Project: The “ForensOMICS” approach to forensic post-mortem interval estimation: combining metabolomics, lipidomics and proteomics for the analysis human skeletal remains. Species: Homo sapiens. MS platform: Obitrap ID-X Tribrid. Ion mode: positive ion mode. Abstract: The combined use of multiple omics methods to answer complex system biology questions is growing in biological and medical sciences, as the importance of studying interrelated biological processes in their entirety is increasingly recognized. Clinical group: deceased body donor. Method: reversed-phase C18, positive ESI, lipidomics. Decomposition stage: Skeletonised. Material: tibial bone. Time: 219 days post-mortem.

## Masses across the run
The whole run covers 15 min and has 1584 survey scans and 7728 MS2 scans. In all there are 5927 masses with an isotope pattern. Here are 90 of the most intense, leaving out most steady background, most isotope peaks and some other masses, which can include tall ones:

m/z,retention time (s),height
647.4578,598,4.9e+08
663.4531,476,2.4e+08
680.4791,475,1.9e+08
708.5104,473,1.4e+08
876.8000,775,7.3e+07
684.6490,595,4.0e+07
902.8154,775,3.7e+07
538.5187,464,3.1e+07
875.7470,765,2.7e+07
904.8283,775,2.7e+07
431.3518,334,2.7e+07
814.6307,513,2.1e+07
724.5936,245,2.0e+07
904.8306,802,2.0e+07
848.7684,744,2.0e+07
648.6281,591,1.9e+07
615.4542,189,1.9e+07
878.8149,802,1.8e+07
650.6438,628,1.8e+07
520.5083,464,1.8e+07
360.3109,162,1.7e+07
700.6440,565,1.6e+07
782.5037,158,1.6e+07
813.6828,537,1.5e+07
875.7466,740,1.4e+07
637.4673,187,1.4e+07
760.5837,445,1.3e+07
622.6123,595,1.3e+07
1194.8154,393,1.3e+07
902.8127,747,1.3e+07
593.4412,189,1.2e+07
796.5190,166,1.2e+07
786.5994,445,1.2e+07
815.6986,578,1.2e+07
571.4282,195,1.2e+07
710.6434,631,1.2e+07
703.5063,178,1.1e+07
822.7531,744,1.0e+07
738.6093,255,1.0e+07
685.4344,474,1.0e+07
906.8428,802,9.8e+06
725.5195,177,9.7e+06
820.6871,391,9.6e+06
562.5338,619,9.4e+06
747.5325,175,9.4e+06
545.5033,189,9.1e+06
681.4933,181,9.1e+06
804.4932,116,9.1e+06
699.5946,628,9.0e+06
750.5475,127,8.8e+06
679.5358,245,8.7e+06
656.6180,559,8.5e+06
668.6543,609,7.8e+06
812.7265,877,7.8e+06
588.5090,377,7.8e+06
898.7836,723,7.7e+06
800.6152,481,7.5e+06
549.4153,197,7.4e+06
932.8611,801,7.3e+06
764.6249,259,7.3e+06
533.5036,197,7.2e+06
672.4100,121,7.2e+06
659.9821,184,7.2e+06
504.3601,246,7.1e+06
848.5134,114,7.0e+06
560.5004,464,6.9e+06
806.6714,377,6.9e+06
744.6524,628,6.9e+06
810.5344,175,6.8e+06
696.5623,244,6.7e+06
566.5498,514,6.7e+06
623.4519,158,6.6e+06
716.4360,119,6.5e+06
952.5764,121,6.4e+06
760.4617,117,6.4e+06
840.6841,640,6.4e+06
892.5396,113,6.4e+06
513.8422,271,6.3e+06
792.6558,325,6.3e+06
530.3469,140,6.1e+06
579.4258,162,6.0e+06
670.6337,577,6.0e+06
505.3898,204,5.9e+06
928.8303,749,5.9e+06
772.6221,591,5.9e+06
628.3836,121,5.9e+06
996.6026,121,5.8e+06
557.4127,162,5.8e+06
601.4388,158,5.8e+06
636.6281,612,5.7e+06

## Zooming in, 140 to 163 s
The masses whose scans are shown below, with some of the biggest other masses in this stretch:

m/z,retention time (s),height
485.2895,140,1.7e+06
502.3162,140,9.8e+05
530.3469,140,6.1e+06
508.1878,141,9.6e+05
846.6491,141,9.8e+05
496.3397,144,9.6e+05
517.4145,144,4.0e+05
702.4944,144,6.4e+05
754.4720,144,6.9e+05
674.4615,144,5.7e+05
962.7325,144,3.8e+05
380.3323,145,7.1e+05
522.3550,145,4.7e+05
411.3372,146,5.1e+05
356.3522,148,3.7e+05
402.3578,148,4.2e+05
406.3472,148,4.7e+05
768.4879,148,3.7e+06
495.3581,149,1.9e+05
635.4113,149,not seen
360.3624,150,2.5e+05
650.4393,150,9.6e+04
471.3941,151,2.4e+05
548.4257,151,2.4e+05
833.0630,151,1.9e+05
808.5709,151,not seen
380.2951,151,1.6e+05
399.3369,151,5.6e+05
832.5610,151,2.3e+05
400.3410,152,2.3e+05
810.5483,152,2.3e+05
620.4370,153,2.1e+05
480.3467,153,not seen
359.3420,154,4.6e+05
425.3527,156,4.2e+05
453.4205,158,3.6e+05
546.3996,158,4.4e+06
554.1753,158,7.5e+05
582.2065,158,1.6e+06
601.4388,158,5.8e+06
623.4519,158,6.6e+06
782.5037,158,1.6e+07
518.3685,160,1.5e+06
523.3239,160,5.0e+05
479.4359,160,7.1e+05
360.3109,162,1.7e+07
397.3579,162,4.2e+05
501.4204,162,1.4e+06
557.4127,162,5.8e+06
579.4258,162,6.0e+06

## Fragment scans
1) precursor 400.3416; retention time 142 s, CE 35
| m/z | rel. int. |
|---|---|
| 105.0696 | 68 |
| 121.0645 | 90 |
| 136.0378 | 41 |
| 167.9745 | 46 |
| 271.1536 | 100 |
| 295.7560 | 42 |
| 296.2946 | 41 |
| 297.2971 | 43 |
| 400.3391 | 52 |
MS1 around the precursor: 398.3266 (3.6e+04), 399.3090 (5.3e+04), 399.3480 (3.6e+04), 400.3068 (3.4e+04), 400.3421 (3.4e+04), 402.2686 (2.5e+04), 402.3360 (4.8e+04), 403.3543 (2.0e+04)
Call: Ion formula probably C23H46NO4+. The spectrum may be mixed.

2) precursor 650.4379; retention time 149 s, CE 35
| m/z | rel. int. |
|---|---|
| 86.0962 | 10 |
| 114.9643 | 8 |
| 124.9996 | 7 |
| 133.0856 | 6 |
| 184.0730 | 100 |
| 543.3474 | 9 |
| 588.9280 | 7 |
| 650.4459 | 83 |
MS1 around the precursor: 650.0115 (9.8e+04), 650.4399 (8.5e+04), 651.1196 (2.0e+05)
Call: Low-mass fragments fit 86.0962 C5H12N+. The spectrum may be mixed.

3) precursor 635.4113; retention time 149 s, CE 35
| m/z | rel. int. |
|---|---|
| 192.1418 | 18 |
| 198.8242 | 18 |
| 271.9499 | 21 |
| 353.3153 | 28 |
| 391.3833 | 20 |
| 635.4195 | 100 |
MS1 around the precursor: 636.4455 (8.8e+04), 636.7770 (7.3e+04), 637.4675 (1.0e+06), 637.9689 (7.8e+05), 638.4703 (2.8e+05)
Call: Ion formula probably C34H60NaO9+. Another ion of the same compound would help confirm this.

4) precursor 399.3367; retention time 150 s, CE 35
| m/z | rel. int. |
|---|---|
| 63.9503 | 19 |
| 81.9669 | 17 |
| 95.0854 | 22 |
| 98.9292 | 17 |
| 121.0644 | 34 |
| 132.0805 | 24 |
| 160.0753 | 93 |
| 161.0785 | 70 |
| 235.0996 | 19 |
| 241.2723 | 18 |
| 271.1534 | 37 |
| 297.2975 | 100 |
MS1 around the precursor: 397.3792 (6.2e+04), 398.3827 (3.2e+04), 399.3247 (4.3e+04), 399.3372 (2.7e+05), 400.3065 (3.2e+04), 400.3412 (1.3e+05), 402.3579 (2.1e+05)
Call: Low-mass fragments fit 132.0805 C9H10N+, 121.0644 C8H9O+, 95.0854 C7H11+.

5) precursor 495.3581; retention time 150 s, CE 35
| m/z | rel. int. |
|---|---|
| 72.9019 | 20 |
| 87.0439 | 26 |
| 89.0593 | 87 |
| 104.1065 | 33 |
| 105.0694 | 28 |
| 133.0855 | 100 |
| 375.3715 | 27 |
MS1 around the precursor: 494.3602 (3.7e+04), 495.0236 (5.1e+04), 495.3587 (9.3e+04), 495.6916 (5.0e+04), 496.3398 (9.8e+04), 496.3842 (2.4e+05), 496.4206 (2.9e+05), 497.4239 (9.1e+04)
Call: Low-mass fragments fit 105.0694 C8H9+, 104.1065 C5H14NO+, 89.0593 C4H9O2+, 87.0439 C4H7O2+. Commonly read as 104.1065 (choline), 89.0593 (polyethylene glycol unit), though other structures fit. The spectrum may be mixed.

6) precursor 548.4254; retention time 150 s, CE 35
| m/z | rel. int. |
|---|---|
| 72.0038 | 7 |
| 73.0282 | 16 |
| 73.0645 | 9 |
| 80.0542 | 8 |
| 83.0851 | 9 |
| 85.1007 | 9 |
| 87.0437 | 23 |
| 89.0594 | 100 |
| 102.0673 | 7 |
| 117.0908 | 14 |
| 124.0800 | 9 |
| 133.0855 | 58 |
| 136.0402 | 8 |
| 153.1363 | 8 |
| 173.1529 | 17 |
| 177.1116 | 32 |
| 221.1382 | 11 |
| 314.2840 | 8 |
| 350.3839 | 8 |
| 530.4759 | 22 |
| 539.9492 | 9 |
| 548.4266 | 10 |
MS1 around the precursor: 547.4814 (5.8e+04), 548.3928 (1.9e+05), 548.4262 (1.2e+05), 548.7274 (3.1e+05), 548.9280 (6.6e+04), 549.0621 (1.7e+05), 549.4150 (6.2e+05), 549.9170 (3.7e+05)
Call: Low-mass fragments fit 173.1529 C10H21O2+, 117.0908 C6H13O2+, 89.0594 C4H9O2+, 87.0437 C4H7O2+, 85.1007 C6H13+, 83.0851 C6H11+, 73.0645 C4H9O+, 73.0282 C3H5O2+. Commonly read as 89.0594 (polyethylene glycol unit), though other structures fit. The spectrum may be mixed.

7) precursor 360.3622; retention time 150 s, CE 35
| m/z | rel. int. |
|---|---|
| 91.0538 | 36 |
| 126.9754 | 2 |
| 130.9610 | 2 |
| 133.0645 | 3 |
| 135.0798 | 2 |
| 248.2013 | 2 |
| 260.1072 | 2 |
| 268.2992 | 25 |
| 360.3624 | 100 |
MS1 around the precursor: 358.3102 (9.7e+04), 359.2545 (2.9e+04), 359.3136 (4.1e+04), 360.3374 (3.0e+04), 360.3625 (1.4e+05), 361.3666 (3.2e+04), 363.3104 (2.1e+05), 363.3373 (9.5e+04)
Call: Ion formula C25H46N+; adduct and structure open. Class: Benzene and substituted derivatives.
Assigned peaks: 360.3624: precursor; 268.2992: C18H38N+ loss of C7H8; 91.0538: C7H7+

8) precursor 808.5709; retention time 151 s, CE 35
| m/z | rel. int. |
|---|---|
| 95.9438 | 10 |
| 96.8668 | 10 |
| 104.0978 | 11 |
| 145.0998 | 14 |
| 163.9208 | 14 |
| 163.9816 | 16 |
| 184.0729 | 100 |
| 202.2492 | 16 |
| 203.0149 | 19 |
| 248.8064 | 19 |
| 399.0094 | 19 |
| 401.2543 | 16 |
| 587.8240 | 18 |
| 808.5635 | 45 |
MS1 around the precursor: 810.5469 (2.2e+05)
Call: C42H83NO11P+; most likely C42H82NO11P as [M+H]+. No structure assigned. Class: Glycerophospholipids. This scan alone may not settle the call.
Ranked candidates for C42H82NO11P [M+H]+: CCCCCCCCCCCCCCCC(=O)OCC(COP(=O)([O-])OCC[N+](C)(C)C)OC(=O)CCCCCCCC1OOC(CCCCCCCC)O1: 0.32; none of these: 0.68
Assigned peaks: 808.5635: precursor; 401.2543: C24H35NO4+•; 184.0729: C5H15NO4P+; 163.9816: C3H2NO7+; 145.0998: C11H13+

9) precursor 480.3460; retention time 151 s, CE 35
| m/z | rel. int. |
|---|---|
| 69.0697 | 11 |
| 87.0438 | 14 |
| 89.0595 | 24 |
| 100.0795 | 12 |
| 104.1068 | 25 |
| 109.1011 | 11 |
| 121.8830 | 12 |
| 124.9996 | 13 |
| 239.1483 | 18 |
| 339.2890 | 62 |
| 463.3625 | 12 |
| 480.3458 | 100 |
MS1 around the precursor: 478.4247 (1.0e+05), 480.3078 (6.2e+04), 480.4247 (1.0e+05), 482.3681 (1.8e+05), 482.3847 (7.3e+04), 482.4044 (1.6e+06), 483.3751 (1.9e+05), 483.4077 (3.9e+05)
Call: Ion formula probably C24H51NO6P+. This scan alone may not settle the call.
Assigned peaks: 480.3458: precursor; 339.2890: C21H39O3+; 124.9996: C2H6O4P+; 109.1011: C8H13+; 104.1068: C5H14NO+; 87.0438: C4H7O2+; 69.0697: C5H9+

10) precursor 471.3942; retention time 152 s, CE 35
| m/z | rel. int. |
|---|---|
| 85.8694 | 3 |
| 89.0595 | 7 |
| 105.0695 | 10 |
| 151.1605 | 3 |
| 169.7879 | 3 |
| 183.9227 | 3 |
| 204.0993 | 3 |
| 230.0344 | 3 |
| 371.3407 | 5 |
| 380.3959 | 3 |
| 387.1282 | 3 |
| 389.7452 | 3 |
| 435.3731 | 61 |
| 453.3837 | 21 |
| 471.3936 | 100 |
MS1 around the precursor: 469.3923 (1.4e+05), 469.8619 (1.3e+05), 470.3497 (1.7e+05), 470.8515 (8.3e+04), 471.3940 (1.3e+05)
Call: Losses from the precursor: H2O to 453.3837, 2 H2O to 435.3731. Formula candidates: C30H51N2O2+, score 0.96. Top candidate: [M+H]+ of C30H50N2O2. If C30H51N2O2+: assigned product ions: 453.3837 C30H49N2O+, 435.3731 C30H47N2+, 371.3407 C25H43N2+, 105.0695 C8H9+.

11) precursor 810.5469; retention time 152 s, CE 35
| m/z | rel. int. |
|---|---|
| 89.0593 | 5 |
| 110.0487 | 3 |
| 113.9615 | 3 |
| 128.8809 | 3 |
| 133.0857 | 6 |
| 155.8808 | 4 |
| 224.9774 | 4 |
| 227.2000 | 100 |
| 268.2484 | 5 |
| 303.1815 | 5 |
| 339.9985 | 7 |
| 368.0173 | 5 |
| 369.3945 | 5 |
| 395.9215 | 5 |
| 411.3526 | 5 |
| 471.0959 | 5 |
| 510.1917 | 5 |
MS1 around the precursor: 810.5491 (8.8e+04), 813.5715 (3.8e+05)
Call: Low-mass fragments fit 89.0593 C4H9O2+.

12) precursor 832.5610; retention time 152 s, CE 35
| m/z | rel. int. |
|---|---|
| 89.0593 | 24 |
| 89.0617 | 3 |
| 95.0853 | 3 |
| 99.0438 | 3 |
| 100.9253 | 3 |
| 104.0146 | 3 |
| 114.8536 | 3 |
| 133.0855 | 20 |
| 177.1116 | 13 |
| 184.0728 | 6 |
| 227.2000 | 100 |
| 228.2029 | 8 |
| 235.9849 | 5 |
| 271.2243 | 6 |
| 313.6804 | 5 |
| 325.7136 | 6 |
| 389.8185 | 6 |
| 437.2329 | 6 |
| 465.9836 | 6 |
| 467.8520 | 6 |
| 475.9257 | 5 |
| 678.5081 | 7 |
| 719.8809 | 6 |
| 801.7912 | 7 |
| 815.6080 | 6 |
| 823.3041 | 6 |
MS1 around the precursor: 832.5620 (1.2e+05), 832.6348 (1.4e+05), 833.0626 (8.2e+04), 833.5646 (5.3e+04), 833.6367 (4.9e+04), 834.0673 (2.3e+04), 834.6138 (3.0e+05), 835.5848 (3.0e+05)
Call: Ion formula probably C40H82NO16+. The call may need more than this one scan. The spectrum may be mixed.
Ranked candidates for C40H78O16 [M+NH4]+: CCCCCCCCCCCCCC(=O)OCCOCCOCCOCCOCCOCCOCCOCCOCCOCCOCCOCCOCC(=O)O (in silico): 0.13; none of these: 0.87
Assigned peaks: 227.2000: C14H27O2+; 177.1116: C8H17O4+; 89.0593: C4H9O2+

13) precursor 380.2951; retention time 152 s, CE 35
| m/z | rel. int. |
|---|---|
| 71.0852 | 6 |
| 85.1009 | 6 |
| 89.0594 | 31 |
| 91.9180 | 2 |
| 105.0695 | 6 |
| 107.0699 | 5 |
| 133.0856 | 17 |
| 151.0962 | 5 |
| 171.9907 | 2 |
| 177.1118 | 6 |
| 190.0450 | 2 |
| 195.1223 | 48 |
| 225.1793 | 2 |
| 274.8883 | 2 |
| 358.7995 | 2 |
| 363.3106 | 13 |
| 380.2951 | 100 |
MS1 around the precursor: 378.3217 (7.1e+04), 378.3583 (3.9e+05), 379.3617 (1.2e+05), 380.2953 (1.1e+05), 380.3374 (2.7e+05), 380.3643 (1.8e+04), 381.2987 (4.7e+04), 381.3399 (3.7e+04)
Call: Low-mass fragments fit 151.0962 C6H15O4+, 107.0699 C4H11O3+, 105.0695 C8H9+, 89.0594 C4H9O2+, 85.1009 C6H13+, 71.0852 C5H11+. Commonly read as 89.0594 (polyethylene glycol unit), though other structures fit. The spectrum may be mixed.

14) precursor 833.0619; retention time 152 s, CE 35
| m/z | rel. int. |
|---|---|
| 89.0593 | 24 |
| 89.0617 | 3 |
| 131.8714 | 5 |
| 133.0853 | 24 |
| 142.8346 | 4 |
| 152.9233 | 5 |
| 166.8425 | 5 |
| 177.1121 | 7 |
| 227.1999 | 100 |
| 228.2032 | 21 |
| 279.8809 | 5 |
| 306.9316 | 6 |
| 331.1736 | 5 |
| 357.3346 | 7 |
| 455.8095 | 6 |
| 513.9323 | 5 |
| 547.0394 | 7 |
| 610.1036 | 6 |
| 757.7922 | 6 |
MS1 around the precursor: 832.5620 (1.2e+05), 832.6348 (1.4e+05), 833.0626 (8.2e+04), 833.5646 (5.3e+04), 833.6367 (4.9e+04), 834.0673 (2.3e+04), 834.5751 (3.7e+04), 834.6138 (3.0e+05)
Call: Low-mass fragments fit 89.0593 C4H9O2+. Commonly read as 89.0593 (polyethylene glycol unit), though other structures fit. The spectrum may be mixed.

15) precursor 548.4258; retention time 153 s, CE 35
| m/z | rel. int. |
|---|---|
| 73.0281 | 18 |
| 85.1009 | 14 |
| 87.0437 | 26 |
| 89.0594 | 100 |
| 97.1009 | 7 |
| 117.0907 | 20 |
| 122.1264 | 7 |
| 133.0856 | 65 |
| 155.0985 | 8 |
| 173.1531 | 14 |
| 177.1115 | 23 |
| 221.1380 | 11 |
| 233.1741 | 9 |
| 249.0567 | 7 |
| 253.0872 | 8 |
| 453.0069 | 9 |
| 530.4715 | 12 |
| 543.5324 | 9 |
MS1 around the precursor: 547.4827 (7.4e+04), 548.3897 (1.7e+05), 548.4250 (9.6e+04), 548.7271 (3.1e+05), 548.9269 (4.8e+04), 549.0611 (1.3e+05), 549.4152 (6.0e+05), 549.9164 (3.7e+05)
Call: Low-mass fragments fit 173.1531 C10H21O2+, 117.0907 C6H13O2+, 97.1009 C7H13+, 89.0594 C4H9O2+, 87.0437 C4H7O2+, 85.1009 C6H13+, 73.0281 C3H5O2+. Commonly read as 89.0594 (polyethylene glycol unit), though other structures fit. Formula candidates: C28H58N3O7+, score 0.11. The spectrum may be mixed.

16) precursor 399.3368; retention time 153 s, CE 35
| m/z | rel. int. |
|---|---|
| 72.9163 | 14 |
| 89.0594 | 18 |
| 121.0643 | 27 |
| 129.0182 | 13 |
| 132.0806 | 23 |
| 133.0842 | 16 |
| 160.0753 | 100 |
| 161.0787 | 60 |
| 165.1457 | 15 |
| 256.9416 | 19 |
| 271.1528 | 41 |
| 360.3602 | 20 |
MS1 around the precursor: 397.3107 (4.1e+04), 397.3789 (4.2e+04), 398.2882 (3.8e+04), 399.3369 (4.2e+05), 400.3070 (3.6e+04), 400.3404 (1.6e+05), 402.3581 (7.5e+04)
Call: Low-mass fragments fit 132.0806 C9H10N+, 129.0182 C5H5O4+, 121.0643 C8H9O+, 89.0594 C4H9O2+. Commonly read as 89.0594 (polyethylene glycol unit), though other structures fit.

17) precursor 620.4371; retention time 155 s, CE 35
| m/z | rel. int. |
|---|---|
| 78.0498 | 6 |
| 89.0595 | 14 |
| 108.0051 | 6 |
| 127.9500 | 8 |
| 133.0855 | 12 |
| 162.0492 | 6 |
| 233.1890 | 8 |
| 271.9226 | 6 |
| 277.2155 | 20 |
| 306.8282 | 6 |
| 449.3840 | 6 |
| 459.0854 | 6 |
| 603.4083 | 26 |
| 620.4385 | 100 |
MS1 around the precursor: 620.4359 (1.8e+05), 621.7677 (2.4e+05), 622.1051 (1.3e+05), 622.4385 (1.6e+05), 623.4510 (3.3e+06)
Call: C32H62NO10+; most likely C32H58O10 as [M+NH4]+. No structure assigned. This scan alone may not settle the call.
Ranked candidates for C32H58O10 [M+NH4]+: Igepal CA, CC(C)(C)CC(C)(C)c1ccc(OCCOCCOCCOCCOCCOCCOCCOCCOCCO)cc1: 0.39; CCCCCCCCc1ccc(OCCOCCOCCOCCOCCOCCOCCOCCOCCO)cc1: 0.14; CCCCCCCCc1ccccc1OCCOCCOCCOCCOCCOCCOCCOCCOCCO: 0.03; none of these: 0.44
Assigned peaks: 620.4385: precursor; 603.4083: C32H59O10+ loss of NH3; 449.3840: C25H53O6+ loss of C7H9NO4; 277.2155: C18H29O2+; 233.1890: C16H25O+; 89.0595: C4H9O2+

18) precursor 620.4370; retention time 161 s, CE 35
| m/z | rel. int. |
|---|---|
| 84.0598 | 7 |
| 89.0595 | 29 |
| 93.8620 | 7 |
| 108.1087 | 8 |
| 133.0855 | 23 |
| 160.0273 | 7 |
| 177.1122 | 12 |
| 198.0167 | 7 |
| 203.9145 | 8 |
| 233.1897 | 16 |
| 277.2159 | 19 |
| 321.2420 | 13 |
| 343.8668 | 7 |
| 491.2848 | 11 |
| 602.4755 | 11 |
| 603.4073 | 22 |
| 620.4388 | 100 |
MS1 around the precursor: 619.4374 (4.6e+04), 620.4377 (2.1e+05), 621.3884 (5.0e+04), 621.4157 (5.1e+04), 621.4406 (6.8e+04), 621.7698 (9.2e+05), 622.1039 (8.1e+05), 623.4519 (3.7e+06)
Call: Low-mass fragments fit 89.0595 C4H9O2+. Commonly read as 89.0595 (polyethylene glycol unit), though other structures fit.

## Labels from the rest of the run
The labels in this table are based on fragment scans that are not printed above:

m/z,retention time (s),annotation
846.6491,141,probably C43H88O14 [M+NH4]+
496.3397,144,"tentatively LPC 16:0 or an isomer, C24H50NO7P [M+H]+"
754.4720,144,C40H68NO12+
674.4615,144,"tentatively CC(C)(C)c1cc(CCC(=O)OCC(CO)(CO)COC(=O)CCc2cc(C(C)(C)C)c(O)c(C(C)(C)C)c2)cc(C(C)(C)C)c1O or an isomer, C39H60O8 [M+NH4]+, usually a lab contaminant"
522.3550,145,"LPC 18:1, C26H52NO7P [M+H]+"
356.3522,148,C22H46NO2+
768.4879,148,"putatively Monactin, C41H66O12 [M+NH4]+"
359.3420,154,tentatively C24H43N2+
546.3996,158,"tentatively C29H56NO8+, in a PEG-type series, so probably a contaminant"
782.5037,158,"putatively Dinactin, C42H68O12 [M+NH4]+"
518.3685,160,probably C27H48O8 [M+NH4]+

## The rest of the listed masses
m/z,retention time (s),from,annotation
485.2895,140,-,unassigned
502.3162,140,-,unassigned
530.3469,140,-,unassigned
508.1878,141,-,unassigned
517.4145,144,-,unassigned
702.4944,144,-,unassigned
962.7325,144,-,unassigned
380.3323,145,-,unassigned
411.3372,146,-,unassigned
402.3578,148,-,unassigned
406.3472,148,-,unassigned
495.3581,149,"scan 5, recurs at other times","unassigned (perhaps background, or a peak's tail)"
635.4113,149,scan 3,"tentatively C34H60NaO9+ (not in the survey scan, so doubtful)"
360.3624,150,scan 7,C25H46N+
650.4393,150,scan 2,unassigned
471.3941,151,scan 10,unassigned
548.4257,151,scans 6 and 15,unassigned
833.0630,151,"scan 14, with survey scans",probably an isotope peak of 832.5610
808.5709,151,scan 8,"probably C42H82NO11P [M+H]+ (not in the survey scan, so doubtful)"
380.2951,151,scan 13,unassigned
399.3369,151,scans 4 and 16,unassigned
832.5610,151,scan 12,tentatively C40H82NO16+ (the spectrum may be mixed)
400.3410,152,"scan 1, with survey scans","probably an isotope peak of 399.3369, and not the ion that its scan alone suggests"
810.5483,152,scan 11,unassigned
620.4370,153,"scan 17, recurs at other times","probably C32H58O10 [M+NH4]+ (perhaps background, or a peak's tail)"
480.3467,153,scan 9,"tentatively C24H51NO6P+ (not in the survey scan, so doubtful)"
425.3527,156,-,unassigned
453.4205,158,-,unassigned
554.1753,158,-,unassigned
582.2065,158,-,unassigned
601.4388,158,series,"probably a PEG-type polymer or detergent, in a series with steps of C2H4O"
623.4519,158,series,"probably a PEG-type polymer or detergent, in a series with steps of C2H4O"
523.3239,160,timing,probably [M+Na]+ of the molecule that gives 518.3685 (C27H48O8)
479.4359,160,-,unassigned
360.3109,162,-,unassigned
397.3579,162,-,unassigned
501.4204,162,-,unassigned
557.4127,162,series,"probably a PEG-type polymer or detergent, in a series with steps of C2H4O"
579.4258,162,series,"probably a PEG-type polymer or detergent, in a series with steps of C2H4O"

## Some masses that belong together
- At 160 s, 2 masses probably come from one molecule, C27H48O8: 518.3685 [M+NH4]+ and 523.3239 [M+Na]+.